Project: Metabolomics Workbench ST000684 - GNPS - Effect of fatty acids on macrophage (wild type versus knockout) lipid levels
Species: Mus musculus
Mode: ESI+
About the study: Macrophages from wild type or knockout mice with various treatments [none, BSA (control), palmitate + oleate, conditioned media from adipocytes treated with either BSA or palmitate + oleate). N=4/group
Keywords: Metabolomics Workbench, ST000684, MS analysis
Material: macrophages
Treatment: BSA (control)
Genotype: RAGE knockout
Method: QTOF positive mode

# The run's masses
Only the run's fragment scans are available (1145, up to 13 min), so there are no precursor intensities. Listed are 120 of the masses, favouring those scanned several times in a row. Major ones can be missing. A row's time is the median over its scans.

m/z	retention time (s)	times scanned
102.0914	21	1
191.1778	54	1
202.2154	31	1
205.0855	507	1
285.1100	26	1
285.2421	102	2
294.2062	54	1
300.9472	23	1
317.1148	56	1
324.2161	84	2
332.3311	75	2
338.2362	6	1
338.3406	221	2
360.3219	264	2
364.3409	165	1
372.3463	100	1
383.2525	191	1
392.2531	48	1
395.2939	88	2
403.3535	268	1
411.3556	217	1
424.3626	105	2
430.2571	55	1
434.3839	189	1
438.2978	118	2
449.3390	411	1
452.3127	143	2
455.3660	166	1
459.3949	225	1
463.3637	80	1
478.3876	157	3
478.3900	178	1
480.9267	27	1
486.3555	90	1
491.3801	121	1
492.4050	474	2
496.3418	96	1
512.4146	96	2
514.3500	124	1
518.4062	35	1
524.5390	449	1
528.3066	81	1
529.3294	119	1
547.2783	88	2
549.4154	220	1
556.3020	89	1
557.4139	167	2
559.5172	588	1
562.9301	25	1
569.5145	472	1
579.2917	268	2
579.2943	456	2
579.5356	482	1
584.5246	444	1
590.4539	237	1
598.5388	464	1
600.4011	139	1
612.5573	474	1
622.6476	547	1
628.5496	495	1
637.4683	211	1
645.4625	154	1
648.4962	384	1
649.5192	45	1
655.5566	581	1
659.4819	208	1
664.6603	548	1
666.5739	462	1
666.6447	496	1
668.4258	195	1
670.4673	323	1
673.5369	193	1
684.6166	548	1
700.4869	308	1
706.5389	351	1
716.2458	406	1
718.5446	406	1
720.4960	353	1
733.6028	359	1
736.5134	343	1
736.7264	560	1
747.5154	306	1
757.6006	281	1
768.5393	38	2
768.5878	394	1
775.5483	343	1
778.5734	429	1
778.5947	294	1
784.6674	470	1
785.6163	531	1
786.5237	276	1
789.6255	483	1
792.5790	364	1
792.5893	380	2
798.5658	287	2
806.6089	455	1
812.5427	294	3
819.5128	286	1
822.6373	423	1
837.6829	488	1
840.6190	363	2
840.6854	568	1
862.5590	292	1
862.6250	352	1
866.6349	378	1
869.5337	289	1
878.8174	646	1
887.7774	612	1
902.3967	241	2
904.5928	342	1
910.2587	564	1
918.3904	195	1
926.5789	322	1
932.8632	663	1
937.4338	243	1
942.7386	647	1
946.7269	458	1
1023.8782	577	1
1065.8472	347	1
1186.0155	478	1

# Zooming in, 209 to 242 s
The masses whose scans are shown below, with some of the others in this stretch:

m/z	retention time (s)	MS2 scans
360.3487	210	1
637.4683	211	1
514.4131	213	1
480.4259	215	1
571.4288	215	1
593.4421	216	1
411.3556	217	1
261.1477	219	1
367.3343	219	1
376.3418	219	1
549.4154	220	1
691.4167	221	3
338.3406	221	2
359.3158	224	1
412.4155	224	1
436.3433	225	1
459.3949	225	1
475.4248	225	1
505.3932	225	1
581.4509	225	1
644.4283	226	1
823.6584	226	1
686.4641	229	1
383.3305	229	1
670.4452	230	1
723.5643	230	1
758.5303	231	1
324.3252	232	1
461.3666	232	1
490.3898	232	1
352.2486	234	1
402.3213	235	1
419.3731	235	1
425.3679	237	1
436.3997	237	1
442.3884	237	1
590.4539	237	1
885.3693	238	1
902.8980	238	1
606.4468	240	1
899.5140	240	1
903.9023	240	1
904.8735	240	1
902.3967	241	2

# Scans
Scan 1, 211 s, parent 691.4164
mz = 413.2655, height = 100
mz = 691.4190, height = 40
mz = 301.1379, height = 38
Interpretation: Ion formula probably C40H60NaO8+.

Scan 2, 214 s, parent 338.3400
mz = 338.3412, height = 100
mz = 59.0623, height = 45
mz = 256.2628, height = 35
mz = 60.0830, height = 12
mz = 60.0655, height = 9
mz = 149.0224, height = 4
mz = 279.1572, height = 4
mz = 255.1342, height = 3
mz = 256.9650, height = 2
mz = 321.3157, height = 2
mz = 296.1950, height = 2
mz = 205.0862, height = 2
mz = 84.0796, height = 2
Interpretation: Ion formula probably C22H44NO+. This scan alone may not settle the call.

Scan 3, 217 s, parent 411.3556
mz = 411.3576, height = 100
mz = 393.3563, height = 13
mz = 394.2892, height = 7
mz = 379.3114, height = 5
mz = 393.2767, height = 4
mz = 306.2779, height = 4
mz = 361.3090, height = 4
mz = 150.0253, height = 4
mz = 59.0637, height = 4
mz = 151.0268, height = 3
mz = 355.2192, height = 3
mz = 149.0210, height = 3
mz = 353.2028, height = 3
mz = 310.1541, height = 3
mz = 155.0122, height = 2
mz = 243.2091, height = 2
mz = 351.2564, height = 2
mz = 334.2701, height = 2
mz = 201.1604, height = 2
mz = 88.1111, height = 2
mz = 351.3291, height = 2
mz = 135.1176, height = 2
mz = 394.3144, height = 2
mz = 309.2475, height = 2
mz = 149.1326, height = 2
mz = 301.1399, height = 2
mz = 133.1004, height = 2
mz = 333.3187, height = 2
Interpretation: Low-mass fragments fit 149.1326 C11H17+, 133.1004 C10H13+, 88.1111 C5H14N+.

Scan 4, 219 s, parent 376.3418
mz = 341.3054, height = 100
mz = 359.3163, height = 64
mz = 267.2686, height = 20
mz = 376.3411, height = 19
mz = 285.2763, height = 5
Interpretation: Ion C21H46NO4+, likely [M+NH4]+ of C21H42O4; structure open. Likely class: Glycerolipids.

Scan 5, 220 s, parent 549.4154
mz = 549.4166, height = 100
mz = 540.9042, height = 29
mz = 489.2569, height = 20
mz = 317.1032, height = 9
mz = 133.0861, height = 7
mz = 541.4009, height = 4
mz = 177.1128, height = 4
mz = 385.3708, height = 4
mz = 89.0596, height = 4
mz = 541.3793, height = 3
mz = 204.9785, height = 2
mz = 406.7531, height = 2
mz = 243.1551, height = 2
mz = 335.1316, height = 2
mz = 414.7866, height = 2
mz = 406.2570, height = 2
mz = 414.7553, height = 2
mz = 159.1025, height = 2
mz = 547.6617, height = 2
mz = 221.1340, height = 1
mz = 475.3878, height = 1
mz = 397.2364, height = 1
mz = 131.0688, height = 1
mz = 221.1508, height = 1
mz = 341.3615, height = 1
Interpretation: Low-mass fragments fit 133.0861 C6H13O3+, 89.0596 C4H9O2+.

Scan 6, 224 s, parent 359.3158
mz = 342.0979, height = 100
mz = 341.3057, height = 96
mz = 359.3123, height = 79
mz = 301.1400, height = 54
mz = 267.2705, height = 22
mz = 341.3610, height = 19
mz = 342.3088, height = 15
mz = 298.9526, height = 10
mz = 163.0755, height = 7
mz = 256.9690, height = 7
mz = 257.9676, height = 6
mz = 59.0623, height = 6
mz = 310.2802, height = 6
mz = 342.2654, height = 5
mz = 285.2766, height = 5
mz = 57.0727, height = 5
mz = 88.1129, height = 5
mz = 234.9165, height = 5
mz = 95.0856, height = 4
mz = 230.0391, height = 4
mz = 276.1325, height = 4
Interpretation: Comes out with scan 4, and the two masses fit one molecule, C21H42O4, as [M+NH4]+ there and [M+H]+ here. The ion is then C21H43O4+.

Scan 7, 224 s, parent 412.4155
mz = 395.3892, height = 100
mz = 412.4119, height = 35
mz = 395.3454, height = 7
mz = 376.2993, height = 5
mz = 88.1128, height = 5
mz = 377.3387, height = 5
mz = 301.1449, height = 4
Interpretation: Precursor loses NH3 to 395.3892. Ion formula probably C26H54NO2+. The call may need more than this one scan.

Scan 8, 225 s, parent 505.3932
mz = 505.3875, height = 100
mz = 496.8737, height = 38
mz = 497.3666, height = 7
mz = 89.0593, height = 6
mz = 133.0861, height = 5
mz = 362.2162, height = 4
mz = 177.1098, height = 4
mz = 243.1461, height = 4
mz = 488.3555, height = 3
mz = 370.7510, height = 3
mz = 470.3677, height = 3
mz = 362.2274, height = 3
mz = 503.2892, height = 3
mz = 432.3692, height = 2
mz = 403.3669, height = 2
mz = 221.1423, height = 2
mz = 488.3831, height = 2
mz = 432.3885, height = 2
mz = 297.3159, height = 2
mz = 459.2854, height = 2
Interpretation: Low-mass fragments fit 133.0861 C6H13O3+, 89.0593 C4H9O2+.

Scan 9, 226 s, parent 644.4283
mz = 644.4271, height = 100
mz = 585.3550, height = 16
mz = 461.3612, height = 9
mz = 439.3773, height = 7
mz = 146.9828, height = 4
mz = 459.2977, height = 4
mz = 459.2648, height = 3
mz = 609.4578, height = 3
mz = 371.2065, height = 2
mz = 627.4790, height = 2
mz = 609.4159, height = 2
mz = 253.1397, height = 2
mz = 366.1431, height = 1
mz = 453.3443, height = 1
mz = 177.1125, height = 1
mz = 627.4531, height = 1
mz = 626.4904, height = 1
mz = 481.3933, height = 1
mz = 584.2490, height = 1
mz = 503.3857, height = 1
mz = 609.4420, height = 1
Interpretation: Precursor loses C3H9N to 585.3550. Composition C32H64NNaO8P+; not identified further.

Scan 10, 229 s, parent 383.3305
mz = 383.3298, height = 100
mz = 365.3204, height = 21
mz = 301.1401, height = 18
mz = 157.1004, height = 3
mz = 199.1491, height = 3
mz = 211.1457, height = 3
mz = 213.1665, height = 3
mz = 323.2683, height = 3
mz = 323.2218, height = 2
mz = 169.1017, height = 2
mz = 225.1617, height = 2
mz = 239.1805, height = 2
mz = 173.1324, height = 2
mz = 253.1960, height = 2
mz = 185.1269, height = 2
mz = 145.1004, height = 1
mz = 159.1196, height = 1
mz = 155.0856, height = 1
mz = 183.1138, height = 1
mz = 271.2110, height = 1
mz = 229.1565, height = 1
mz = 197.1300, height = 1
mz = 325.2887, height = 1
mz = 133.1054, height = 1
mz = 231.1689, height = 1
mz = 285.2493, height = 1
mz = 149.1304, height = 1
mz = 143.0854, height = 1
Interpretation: Precursor loses H2O to 365.3204. Ion formula probably C27H43O+. This ion alone may not settle the call.

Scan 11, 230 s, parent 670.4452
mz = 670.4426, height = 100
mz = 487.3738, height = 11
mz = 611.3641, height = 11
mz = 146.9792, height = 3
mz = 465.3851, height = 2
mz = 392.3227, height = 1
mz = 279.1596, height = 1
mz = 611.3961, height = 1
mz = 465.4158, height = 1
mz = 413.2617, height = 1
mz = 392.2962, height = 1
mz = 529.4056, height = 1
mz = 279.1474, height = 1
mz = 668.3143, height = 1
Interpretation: Tentatively the lipid PC 28:4 (C36H65NO8P, [M]+).

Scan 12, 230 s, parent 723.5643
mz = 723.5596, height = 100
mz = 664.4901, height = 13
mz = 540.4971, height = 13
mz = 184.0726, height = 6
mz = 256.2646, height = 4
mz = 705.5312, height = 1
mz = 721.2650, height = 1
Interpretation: Precursor loses C3H9N to 664.4901. Likely the lipid SM 33:0;O4 (C38H79N2O8P, [M+H]+).

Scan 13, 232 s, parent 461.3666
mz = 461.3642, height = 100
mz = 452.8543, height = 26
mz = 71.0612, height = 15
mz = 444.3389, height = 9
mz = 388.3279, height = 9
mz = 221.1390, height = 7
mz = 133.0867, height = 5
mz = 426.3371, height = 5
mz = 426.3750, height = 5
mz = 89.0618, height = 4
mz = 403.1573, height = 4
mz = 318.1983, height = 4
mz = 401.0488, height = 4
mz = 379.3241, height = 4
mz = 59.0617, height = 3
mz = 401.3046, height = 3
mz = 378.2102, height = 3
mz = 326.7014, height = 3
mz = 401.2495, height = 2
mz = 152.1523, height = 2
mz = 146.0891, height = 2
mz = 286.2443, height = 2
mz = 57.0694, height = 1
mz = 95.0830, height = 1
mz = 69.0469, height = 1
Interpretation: Precursor loses NH3 to 444.3389. Low-mass fragments fit 57.0694 C4H9+.

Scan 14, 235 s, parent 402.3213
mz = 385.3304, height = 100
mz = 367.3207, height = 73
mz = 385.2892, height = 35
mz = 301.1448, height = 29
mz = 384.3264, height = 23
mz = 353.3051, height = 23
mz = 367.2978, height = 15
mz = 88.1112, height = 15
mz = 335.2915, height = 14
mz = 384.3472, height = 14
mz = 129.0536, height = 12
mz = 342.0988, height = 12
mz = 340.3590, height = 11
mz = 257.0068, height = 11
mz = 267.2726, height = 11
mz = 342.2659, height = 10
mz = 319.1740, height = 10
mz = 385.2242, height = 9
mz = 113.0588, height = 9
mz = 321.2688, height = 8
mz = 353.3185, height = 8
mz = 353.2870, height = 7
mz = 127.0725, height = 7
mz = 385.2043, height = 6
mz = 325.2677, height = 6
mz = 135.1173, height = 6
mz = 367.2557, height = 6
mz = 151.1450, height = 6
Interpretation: Low-mass fragments fit 135.1173 C10H15+, 88.1112 C5H14N+.

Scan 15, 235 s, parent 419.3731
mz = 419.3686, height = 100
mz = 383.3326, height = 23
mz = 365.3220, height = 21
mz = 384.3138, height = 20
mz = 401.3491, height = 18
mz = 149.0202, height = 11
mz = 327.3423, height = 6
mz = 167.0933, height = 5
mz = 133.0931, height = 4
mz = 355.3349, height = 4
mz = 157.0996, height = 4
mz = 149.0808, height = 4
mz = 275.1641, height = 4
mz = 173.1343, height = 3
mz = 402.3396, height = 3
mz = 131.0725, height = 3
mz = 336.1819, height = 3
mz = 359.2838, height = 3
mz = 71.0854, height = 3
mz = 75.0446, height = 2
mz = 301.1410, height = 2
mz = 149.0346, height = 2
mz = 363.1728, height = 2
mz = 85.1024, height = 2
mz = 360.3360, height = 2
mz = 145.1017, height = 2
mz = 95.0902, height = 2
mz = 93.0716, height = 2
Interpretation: Low-mass fragments fit 75.0446 C3H7O2+, 71.0854 C5H11+.

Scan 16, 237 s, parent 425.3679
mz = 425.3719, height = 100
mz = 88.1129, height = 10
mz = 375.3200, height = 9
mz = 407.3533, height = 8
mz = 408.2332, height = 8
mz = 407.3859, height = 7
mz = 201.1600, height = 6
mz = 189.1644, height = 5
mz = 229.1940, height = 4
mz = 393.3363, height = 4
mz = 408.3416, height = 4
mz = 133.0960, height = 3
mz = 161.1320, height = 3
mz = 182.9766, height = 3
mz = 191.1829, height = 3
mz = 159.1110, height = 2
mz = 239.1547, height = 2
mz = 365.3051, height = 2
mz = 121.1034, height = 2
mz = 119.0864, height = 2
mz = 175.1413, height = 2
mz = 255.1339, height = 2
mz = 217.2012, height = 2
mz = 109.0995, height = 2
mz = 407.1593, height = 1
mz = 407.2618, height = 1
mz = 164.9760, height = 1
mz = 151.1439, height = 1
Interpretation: Precursor loses NH3 to 408.3416. Low-mass fragments fit 161.1320 C12H17+, 133.0960 C5H13N2O2+.

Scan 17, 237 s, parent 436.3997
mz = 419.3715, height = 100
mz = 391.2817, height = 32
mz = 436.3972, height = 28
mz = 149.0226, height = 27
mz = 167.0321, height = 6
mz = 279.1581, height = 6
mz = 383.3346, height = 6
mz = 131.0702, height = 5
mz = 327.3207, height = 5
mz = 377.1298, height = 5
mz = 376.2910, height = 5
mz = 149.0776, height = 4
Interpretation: Fragments: 419.3715 C24H51O5+, 131.0702 C6H11O3+. Ion C24H54NO5+, likely [M+NH4]+ of C24H50O5; structure open. Likely class: Glycerolipids.
Chance of each structure for C24H50O5 [M+NH4]+: CC(C)CCCCCCCCCCCCCCCOCC(O)COCC(O)CO (27%) | 3-(2-hydroxy-3-octadecoxypropoxy)propane-1,2-diol, CCCCCCCCCCCCCCCCCCOCC(O)COCC(O)CO (26%) | CCCCCCC(C)CCCCCCCCCCOCC(O)COCC(O)CO (5%) | CC(C)CCCCCCCCCCCCCCCOC(CO)COCC(O)CO (4%) | 2-[2-[2-(2-hexadecoxyethoxy)ethoxy]ethoxy]ethanol, CCCCCCCCCCCCCCCCOCCOCCOCCOCCO (3%) | something else (35%)

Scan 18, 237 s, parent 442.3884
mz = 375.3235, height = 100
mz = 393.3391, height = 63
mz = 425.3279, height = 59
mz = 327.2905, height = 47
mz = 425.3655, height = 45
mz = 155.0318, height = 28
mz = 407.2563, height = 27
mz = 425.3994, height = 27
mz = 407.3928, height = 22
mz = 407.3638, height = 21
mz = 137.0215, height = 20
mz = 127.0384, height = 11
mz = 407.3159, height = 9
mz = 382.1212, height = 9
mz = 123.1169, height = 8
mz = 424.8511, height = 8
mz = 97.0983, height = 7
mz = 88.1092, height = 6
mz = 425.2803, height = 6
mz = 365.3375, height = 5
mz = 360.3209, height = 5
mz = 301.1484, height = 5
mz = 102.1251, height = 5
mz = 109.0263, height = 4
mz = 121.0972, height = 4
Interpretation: Ion formula probably C26H52NO4+.

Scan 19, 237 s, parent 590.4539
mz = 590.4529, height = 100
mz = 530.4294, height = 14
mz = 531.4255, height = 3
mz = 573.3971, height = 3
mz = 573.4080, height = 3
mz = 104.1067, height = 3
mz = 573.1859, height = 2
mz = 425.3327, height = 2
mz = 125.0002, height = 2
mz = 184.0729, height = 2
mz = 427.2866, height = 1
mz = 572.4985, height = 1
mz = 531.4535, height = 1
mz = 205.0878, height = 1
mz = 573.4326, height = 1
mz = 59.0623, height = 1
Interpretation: Precursor loses C2H4O2 to 530.4294. Fragment formulas: 530.4294 C30H61NO4P+, 125.0002 C2H6O4P+, 104.1067 C5H14NO+. Ion formula probably C32H65NO6P+.

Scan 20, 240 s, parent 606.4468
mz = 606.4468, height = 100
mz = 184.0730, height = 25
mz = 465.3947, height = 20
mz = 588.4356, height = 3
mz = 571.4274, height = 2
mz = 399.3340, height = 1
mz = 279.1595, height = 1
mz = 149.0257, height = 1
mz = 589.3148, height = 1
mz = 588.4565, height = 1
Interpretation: Precursor loses H2O to 588.4356. Ion C32H65NO7P+, likely [M+H]+ of C32H64NO7P; structure open. This scan alone may not settle the call.

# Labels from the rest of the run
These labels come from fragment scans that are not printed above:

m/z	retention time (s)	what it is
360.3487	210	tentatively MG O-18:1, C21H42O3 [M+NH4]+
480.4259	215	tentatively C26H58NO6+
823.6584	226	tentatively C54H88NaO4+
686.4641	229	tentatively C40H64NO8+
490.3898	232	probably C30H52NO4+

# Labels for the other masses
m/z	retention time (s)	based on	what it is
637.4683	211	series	probably a PEG-type polymer or detergent, one of a series with steps of C2H4O
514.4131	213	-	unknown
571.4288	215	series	probably a PEG-type polymer or detergent, one of a series with steps of C2H4O
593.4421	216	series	probably a PEG-type polymer or detergent, one of a series with steps of C2H4O
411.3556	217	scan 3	unknown
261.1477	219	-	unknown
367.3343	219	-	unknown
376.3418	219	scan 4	probably C21H42O4 [M+NH4]+
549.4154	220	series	probably a PEG-type polymer or detergent, one of a series with steps of C2H4O
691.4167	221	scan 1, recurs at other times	tentatively C40H60NaO8+ (perhaps background, or a peak's tail)
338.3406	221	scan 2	tentatively C22H44NO+
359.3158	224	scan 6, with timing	probably [M+H]+ of the molecule that gives 376.3418 (C21H42O4)
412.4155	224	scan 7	tentatively C26H54NO2+
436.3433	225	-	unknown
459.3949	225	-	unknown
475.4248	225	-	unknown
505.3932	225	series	probably a PEG-type polymer or detergent, one of a series with steps of C2H4O
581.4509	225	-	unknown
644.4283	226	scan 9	probably C32H64NNaO8P+
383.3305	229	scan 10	tentatively C27H43O+
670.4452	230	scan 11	tentatively PC 28:4, C36H65NO8P [M]+
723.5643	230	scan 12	likely SM 33:0;O4, C38H79N2O8P [M+H]+
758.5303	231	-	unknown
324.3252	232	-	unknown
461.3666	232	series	probably a PEG-type polymer or detergent, one of a series with steps of C2H4O
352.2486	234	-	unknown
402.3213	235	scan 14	unknown
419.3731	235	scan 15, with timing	probably [M+H]+ of the molecule that gives 436.3997 (C24H50O5)
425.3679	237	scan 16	unknown
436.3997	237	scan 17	probably C24H50O5 [M+NH4]+
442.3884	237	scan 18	tentatively C26H52NO4+
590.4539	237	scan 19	tentatively C32H65NO6P+
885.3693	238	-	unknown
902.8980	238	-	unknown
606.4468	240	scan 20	probably C32H64NO7P [M+H]+
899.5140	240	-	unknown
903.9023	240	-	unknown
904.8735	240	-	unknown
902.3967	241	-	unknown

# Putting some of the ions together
- At 219 s, 2 masses probably come from one molecule, C21H42O4: 376.3418 [M+NH4]+ and 359.3158 [M+H]+.
- At 237 s, 2 masses probably come from one molecule, C24H50O5: 436.3997 [M+NH4]+ and 419.3731 [M+H]+.